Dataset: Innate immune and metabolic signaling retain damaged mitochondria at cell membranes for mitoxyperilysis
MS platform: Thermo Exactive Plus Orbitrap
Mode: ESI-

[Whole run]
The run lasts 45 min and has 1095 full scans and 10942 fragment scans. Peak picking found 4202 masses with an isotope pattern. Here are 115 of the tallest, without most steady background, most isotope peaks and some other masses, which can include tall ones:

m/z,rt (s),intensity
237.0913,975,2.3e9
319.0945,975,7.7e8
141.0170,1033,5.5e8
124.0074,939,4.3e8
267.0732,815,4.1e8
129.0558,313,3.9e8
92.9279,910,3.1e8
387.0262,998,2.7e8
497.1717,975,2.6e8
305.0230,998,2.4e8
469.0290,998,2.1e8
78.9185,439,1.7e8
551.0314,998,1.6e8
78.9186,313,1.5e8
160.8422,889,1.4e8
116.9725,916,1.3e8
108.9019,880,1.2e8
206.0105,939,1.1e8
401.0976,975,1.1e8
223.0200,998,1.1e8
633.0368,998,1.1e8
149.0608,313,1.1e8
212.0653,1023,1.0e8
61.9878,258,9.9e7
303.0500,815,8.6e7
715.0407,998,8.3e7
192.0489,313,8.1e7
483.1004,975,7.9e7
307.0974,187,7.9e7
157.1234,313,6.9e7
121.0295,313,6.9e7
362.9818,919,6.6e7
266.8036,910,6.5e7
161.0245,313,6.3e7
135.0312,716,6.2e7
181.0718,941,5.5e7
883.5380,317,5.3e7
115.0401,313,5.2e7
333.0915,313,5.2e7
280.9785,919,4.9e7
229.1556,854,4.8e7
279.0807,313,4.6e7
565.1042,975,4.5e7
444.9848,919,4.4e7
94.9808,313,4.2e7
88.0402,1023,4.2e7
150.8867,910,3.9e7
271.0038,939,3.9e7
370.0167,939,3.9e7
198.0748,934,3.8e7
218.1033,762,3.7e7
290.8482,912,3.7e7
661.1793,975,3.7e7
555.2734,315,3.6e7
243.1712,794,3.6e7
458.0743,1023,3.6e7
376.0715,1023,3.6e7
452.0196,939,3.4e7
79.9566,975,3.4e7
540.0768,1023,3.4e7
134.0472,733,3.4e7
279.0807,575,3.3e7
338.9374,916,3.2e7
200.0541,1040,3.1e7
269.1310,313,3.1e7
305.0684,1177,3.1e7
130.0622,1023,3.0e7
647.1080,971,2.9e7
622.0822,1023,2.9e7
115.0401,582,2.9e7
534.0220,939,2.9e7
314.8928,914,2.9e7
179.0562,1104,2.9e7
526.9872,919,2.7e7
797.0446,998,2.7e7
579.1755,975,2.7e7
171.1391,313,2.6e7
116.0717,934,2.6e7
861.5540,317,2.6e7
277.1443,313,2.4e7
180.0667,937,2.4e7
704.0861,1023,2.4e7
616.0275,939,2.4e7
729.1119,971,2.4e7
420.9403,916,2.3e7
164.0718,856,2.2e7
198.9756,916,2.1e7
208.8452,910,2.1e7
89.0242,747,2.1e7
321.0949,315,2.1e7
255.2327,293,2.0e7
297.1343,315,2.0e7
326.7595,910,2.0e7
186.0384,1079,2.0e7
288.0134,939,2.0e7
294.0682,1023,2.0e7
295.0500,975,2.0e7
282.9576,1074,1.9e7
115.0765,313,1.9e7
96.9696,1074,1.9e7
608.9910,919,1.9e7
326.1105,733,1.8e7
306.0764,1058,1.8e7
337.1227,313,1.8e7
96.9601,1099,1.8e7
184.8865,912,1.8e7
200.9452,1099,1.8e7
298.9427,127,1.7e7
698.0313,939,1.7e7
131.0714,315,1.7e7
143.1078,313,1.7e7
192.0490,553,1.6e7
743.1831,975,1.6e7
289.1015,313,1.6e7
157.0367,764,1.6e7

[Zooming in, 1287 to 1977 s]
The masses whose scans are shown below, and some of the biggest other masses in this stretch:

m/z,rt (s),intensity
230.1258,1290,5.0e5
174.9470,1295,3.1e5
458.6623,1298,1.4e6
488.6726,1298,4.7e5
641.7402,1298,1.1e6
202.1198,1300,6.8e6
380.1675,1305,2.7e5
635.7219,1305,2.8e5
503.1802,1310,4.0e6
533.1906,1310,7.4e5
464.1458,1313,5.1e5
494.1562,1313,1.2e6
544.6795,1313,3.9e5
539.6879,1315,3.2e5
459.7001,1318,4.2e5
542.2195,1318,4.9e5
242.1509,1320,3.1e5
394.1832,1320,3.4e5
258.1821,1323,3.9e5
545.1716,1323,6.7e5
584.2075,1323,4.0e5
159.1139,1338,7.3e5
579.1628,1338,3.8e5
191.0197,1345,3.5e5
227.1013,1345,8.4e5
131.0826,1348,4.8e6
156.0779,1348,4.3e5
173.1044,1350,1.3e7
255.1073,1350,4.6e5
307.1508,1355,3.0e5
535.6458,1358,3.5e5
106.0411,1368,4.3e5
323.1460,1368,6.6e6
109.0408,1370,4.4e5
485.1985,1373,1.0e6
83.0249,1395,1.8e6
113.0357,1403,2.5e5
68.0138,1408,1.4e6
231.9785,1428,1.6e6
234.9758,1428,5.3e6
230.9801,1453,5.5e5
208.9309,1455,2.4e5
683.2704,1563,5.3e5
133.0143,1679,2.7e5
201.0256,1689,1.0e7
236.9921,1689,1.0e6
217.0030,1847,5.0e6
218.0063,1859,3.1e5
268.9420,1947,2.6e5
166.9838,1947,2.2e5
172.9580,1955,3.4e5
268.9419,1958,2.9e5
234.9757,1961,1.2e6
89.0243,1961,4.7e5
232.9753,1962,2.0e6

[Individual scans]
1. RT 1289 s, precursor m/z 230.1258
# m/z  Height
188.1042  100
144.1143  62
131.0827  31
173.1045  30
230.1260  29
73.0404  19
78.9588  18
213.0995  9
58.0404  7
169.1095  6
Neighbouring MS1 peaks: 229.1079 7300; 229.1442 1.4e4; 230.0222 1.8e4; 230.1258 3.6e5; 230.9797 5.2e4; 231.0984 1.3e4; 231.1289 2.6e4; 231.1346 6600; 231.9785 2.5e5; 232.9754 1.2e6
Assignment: Ion C8H16N5O3-, likely [M-H]- of C8H17N5O3; structure open. Confidence 1.00.
Peaks: 73.0404 = C2H5N2O-; 131.0827 = C5H11N2O2-; 144.1143 = C6H14N3O-; 169.1095 = C7H13N4O-; 173.1045 = C6H13N4O2-; 188.1042 = C7H14N3O3-; 213.0995 = C8H13N4O3-; 230.1260 = C8H16N5O3- (precursor)
Chance of each structure for C8H17N5O3 [M-H]-: Gly-Arg, N=C(N)NCCCC(NC(=O)CN)C(=O)O, p=45%; none of these, p=55%

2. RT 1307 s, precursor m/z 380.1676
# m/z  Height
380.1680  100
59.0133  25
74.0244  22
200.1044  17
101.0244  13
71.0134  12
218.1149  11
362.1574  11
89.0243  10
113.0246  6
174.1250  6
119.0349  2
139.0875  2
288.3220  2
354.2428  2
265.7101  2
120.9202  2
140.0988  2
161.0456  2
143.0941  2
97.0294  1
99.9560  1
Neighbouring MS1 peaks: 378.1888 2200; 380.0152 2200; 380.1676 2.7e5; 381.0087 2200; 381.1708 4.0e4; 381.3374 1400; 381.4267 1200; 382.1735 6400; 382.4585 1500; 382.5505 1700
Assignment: Ion C14H26N3O9-, likely [M-H]- of C14H27N3O9; structure open. Confidence 0.99.
Peaks: 59.0133 = C2H3O2-; 71.0134 = C3H3O2-; 74.0244 = C2H4NO2-; 89.0243 = C3H5O3-; 97.0294 = C5H5O2-; 101.0244 = C4H5O3-; 113.0246 = C5H5O3-; 119.0349 = C4H7O4-; 139.0875 = C7H11N2O-; 161.0456 = C6H9O5-; 174.1250 = C7H16N3O2-; 200.1044 = C8H14N3O3-; 218.1149 = C8H16N3O4-; 362.1574 = C14H24N3O8-; 380.1680 = C14H26N3O9- (precursor)

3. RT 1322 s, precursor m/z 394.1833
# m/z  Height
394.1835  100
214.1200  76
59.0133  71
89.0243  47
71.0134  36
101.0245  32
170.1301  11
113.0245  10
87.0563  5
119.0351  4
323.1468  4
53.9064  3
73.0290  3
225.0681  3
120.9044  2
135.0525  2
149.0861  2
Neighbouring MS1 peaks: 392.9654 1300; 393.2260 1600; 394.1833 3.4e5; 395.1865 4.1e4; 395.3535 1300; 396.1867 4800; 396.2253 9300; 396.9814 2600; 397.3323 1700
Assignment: Ion C15H28N3O9-, likely [M-H]- of C15H29N3O9; structure open. Confidence 0.98.
Peaks: 59.0133 = C2H3O2-; 71.0134 = C3H3O2-; 87.0563 = C3H7N2O-; 89.0243 = C3H5O3-; 101.0245 = C4H5O3-; 113.0245 = C5H5O3-; 119.0351 = C4H7O4-; 170.1301 = C8H16N3O-; 214.1200 = C9H16N3O3-; 323.1468 = C12H23N2O8-; 394.1835 = C15H28N3O9- (precursor)

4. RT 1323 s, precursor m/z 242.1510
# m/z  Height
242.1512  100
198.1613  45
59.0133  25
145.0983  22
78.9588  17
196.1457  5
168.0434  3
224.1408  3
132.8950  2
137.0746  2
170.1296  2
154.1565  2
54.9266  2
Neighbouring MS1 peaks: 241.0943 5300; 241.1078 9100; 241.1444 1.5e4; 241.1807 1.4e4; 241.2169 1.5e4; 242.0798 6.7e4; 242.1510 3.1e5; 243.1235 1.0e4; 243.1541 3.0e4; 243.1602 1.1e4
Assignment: Composition C11H20N3O3-; not identified further. Confidence 0.96.
Peaks: 59.0133 = C2H3O2-; 145.0983 = C6H13N2O2-; 170.1296 = C8H16N3O-; 196.1457 = C10H18N3O-; 198.1613 = C10H20N3O-; 224.1408 = C11H18N3O2-; 242.1512 = C11H20N3O3- (precursor)

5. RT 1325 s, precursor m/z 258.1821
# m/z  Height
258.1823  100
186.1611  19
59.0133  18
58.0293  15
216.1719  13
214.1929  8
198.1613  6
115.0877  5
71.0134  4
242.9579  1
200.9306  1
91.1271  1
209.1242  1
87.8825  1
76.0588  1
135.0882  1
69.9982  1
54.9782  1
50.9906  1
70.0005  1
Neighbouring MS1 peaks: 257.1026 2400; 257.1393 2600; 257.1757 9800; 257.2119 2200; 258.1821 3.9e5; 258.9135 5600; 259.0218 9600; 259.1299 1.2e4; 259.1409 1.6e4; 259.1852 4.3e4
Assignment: Composition C12H24N3O3-; not identified further. Confidence 0.98. Class: Carboxylic acids and derivatives.
Peaks: 58.0293 = C2H4NO-; 59.0133 = C2H3O2-; 71.0134 = C3H3O2-; 115.0877 = C5H11N2O-; 186.1611 = C9H20N3O-; 198.1613 = C10H20N3O-; 214.1929 = C11H24N3O-; 216.1719 = C10H22N3O2-; 258.1823 = C12H24N3O3- (precursor)

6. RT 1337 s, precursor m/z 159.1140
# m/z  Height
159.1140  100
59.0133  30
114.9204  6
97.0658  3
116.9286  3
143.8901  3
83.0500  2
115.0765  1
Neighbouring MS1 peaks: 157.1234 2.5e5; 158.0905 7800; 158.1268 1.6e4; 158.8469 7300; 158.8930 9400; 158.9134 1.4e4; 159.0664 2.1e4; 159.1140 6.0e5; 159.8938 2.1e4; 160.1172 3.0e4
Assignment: Ion C7H15N2O2-, likely [M-H]- of C7H16N2O2; structure open. Confidence 0.94.
Peaks: 59.0133 = C2H3O2-; 83.0500 = C5H7O-; 97.0658 = C6H9O-; 115.0765 = C6H11O2-; 159.1140 = C7H15N2O2- (precursor)

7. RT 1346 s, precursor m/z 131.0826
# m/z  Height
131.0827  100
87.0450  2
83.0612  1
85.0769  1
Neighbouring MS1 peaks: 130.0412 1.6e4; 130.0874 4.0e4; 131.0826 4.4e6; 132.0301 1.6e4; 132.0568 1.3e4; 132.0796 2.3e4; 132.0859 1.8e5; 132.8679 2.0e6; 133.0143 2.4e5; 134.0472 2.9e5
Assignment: Composition C5H11N2O2-; not identified further. Confidence 1.00.
Peaks: 83.0612 = C4H7N2-; 85.0769 = C4H9N2-; 87.0450 = C4H7O2-; 131.0827 = C5H11N2O2- (precursor)

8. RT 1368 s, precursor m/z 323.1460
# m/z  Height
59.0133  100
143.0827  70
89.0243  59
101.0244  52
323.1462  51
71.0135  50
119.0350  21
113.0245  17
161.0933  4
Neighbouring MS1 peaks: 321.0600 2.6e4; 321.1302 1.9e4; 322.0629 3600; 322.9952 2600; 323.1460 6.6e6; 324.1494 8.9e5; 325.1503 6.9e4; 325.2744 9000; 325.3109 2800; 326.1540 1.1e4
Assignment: Composition C12H23N2O8-; not identified further. Confidence 0.99.
Peaks: 59.0133 = C2H3O2-; 71.0135 = C3H3O2-; 89.0243 = C3H5O3-; 101.0244 = C4H5O3-; 113.0245 = C5H5O3-; 119.0350 = C4H7O4-; 143.0827 = C6H11N2O2-; 323.1462 = C12H23N2O8- (precursor)

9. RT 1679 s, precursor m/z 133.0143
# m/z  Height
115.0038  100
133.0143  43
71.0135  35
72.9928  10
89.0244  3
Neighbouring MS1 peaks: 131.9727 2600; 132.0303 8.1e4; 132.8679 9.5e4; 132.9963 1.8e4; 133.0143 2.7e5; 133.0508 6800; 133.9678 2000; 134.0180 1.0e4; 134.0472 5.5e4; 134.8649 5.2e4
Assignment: Composition C4H5O5-; not identified further. Confidence 1.00.
Peaks: 71.0135 = C3H3O2-; 72.9928 = C2HO3-; 115.0038 = C4H3O4-; 133.0143 = C4H5O5- (precursor)

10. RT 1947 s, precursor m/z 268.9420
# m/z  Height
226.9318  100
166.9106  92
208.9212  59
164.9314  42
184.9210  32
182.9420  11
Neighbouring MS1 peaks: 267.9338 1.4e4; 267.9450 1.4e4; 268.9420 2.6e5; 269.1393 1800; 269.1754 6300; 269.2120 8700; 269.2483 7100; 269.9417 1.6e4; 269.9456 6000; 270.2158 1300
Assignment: Likely inorganic or metal-containing ion. Confidence 0.80.

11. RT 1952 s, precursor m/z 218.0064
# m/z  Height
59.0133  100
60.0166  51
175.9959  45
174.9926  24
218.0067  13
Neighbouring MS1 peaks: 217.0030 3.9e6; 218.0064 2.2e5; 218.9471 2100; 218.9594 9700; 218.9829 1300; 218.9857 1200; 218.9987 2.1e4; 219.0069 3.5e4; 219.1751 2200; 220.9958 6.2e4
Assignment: Neutral losses: C2H2O to 175.9959. Small ions: 59.0133 C2H3O2-. Formula: undetermined. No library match.

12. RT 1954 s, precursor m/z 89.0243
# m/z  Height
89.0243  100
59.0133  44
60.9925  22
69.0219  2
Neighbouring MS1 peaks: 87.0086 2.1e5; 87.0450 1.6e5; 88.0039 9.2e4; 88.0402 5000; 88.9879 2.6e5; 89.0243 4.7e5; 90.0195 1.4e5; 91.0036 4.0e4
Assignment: Tentative composition C3H5O3-. Confidence 0.76.
Peaks: 59.0133 = C2H3O2-; 60.9925 = CHO3-; 89.0243 = C3H5O3- (precursor)

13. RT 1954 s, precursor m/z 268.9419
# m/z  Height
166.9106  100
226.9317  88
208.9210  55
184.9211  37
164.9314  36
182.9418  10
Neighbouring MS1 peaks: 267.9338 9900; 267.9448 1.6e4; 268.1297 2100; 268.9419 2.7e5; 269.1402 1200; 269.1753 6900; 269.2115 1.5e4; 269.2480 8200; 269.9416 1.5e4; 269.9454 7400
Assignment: Likely inorganic or metal-containing ion. Confidence 0.80.

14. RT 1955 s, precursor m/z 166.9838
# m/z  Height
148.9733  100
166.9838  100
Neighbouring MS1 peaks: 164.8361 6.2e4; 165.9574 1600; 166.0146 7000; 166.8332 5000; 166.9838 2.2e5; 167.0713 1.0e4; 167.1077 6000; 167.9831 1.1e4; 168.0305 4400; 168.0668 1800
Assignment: Likely inorganic or metal-containing ion. Confidence 0.65.

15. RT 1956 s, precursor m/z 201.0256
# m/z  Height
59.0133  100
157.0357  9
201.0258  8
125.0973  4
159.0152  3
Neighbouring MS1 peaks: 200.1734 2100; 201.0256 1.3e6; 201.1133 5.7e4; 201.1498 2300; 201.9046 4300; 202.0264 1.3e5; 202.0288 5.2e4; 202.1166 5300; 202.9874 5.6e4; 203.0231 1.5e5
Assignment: Tentative formulas, best first: C5H13O4S2-, score 0.14. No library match.

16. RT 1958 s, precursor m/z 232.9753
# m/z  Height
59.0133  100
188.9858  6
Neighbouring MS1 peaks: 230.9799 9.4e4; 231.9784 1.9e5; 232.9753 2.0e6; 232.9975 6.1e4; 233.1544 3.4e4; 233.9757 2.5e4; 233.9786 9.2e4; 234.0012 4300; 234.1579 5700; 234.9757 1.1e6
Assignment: Small ions: 59.0133 C2H3O2-. Tentative formulas, best first: C7H5O7S-, score 0.25. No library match.

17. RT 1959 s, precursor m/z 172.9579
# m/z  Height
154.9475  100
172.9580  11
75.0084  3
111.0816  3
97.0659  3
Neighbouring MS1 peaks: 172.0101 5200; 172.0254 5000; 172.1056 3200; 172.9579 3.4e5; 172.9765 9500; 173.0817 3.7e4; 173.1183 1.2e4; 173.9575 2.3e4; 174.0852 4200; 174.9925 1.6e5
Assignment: Likely inorganic or metal-containing ion. Confidence 0.80.

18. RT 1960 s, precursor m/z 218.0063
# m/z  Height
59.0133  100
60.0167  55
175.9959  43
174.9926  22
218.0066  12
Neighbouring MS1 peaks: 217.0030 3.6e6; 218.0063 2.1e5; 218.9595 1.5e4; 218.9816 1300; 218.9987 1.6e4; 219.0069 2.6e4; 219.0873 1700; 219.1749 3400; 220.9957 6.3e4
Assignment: Neutral losses: C2H2O to 175.9959. Small ions: 59.0133 C2H3O2-. Formula: undetermined. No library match.

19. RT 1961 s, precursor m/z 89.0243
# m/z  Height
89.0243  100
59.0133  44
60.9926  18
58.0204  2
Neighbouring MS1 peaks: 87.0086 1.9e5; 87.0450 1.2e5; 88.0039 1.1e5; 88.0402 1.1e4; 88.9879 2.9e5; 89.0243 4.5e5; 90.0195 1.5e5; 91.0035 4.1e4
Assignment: Tentative composition C3H5O3-. Confidence 0.68.
Peaks: 59.0133 = C2H3O2-; 60.9926 = CHO3-; 89.0243 = C3H5O3- (precursor)

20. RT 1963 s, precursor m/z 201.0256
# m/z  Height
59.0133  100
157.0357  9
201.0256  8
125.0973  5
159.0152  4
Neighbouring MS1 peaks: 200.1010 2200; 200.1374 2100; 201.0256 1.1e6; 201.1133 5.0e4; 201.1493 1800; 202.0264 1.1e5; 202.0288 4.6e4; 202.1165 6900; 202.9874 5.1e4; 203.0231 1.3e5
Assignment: Tentative formulas, best first: C5H13O4S2-, score 0.12. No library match.

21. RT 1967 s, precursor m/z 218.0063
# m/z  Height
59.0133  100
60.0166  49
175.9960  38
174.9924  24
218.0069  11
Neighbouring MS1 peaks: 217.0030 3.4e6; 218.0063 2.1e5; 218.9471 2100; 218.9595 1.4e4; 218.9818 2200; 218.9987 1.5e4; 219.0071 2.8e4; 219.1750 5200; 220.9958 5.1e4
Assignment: Neutral losses: C2H2O to 175.9960. Small ions: 59.0133 C2H3O2-. Formula: undetermined. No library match.

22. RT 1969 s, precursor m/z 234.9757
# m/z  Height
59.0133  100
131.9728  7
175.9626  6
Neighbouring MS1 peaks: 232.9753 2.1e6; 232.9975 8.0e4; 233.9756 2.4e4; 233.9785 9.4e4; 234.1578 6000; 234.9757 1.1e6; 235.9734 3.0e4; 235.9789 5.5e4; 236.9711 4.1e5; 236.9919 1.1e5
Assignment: Small ions: 59.0133 C2H3O2-. Tentative formulas, best first: C6H4ClN2O6-, score 0.19. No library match.

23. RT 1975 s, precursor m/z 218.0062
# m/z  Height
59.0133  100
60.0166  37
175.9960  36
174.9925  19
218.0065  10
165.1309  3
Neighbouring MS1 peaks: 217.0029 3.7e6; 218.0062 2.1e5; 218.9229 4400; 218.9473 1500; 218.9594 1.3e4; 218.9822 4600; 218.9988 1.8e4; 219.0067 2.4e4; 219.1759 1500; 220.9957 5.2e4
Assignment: Neutral losses: C2H2O to 175.9960. Small ions: 59.0133 C2H3O2-. Formula: undetermined. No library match.

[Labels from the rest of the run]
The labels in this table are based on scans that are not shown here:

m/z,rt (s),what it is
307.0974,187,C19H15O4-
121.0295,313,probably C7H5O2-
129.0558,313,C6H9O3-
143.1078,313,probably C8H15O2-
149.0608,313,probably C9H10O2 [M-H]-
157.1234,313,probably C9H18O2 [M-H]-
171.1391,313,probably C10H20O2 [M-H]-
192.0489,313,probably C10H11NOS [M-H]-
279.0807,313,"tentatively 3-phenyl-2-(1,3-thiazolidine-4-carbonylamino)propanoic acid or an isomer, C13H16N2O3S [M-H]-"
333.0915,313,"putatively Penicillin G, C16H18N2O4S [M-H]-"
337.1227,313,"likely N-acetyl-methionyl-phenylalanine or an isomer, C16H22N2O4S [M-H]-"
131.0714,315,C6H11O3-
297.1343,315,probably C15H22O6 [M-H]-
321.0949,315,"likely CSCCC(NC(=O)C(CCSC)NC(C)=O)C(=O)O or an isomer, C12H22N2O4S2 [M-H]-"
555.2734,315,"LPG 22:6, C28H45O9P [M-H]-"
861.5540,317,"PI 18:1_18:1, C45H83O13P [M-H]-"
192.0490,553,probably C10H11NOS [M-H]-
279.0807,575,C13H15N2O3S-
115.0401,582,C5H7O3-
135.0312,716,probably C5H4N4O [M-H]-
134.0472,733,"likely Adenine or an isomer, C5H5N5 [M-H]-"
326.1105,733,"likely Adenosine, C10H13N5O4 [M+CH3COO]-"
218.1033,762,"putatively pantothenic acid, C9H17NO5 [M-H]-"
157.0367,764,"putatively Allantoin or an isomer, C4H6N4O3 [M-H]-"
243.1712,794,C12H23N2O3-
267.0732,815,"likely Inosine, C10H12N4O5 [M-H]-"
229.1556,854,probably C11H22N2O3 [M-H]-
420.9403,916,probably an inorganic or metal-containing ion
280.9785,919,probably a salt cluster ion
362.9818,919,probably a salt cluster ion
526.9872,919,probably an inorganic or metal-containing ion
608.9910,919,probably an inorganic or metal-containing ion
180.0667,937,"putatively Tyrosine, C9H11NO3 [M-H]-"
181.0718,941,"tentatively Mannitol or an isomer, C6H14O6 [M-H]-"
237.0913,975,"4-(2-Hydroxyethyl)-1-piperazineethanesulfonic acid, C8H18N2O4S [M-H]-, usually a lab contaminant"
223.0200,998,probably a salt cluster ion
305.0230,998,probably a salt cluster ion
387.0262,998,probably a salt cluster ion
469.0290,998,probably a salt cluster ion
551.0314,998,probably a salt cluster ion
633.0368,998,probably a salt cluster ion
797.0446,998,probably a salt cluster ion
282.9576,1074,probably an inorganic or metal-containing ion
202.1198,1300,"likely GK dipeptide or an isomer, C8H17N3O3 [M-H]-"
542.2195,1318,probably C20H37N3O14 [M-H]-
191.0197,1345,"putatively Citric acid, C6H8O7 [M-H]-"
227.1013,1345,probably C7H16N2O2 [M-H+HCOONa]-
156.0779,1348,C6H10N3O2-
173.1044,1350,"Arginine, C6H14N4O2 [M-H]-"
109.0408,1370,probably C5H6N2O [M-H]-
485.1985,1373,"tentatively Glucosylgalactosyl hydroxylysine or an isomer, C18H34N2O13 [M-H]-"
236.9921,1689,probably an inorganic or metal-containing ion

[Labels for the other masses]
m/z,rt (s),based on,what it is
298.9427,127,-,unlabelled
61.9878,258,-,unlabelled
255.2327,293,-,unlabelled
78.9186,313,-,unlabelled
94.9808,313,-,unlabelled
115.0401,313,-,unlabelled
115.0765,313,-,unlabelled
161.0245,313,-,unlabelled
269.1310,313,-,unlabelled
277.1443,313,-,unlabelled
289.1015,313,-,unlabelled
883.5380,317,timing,probably [M+Na-2H]- of the molecule that gives 861.5540 (PI 18:1_18:1)
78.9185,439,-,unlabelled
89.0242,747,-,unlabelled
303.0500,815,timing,probably [M+Cl]- of the molecule that gives 267.0732 (likely Inosine)
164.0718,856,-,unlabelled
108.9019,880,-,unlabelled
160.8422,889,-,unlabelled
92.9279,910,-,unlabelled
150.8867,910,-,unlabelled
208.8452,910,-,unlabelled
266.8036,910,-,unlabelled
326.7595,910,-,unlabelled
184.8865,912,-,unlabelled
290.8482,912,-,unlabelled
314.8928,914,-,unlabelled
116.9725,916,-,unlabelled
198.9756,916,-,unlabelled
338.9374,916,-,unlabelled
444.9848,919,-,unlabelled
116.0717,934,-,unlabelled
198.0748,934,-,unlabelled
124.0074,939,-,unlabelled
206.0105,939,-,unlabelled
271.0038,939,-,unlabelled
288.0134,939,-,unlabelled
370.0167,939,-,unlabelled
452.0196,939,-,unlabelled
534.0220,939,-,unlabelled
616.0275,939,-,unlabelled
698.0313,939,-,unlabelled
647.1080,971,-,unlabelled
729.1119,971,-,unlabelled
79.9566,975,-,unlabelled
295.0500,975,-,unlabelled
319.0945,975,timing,"probably [M-H+CH3COONa]- of the molecule that gives 237.0913 (C8H18N2O4S), usually a lab contaminant"
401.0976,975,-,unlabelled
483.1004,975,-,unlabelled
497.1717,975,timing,"probably [2M+Na-2H]- of the molecule that gives 237.0913 (C8H18N2O4S), usually a lab contaminant"
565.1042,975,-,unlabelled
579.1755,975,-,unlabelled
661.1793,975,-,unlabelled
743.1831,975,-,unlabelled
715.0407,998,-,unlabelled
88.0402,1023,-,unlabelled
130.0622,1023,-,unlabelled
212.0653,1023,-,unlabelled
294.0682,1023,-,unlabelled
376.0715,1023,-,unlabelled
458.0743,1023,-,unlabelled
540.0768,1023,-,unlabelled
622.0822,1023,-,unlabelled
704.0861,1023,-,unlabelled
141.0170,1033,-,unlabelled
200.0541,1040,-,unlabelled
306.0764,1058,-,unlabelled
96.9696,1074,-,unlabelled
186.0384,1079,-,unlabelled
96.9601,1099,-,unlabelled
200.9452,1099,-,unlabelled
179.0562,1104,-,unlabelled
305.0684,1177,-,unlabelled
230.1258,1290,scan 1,probably C8H17N5O3 [M-H]-
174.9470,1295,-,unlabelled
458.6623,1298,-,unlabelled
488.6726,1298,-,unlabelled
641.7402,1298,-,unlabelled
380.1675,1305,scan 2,probably C14H27N3O9 [M-H]-
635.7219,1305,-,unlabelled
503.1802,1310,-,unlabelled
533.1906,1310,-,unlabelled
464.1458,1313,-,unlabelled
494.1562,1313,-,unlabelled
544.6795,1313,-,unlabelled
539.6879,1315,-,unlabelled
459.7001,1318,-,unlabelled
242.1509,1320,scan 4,C11H20N3O3-
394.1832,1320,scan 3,probably C15H29N3O9 [M-H]-
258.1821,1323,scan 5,C12H24N3O3-
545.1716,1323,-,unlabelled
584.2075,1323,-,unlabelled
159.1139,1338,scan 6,probably C7H16N2O2 [M-H]-
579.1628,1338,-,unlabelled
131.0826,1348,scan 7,C5H11N2O2-
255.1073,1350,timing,probably [M-H+CH3COONa]- of the molecule that gives 173.1044 (Arginine)
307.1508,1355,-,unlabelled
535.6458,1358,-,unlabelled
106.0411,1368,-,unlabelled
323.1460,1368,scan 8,C12H23N2O8-
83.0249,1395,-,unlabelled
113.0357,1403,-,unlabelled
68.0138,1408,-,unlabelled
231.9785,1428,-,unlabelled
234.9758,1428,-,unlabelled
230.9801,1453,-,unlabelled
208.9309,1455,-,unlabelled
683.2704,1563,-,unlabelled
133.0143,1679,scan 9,C4H5O5-
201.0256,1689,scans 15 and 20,unlabelled
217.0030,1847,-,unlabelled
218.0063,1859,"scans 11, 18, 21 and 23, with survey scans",probably an isotope peak of 217.0030
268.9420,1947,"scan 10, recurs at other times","probably an inorganic or metal-containing ion (perhaps background, or a peak's tail)"
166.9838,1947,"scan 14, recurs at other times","probably an inorganic or metal-containing ion (perhaps background, or a peak's tail)"
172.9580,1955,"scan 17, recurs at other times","probably an inorganic or metal-containing ion (perhaps background, or a peak's tail)"
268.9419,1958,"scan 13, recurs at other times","probably an inorganic or metal-containing ion (perhaps background, or a peak's tail)"
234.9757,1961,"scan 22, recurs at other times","unlabelled (perhaps background, or a peak's tail)"
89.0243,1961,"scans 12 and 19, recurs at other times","tentatively C3H5O3- (perhaps background, or a peak's tail)"
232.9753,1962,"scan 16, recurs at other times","unlabelled (perhaps background, or a peak's tail)"

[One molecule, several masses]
- At 317 s, 2 masses probably come from one molecule, PI 18:1_18:1 (C45H83O13P): 861.5540 [M-H]- and 883.5380 [M+Na-2H]-.
- At 815 s, 2 masses probably come from one molecule, likely Inosine (C10H12N4O5): 267.0732 [M-H]- and 303.0500 [M+Cl]-.
- At 975 s, 3 masses probably come from one molecule, 4-(2-Hydroxyethyl)-1-piperazineethanesulfonic acid (C8H18N2O4S), usually a lab contaminant: 237.0913 [M-H]-, 319.0945 [M-H+CH3COONa]- and 497.1717 [2M+Na-2H]-.
- At 1350 s, 2 masses probably come from one molecule, Arginine (C6H14N4O2): 173.1044 [M-H]- and 255.1073 [M-H+CH3COONa]-.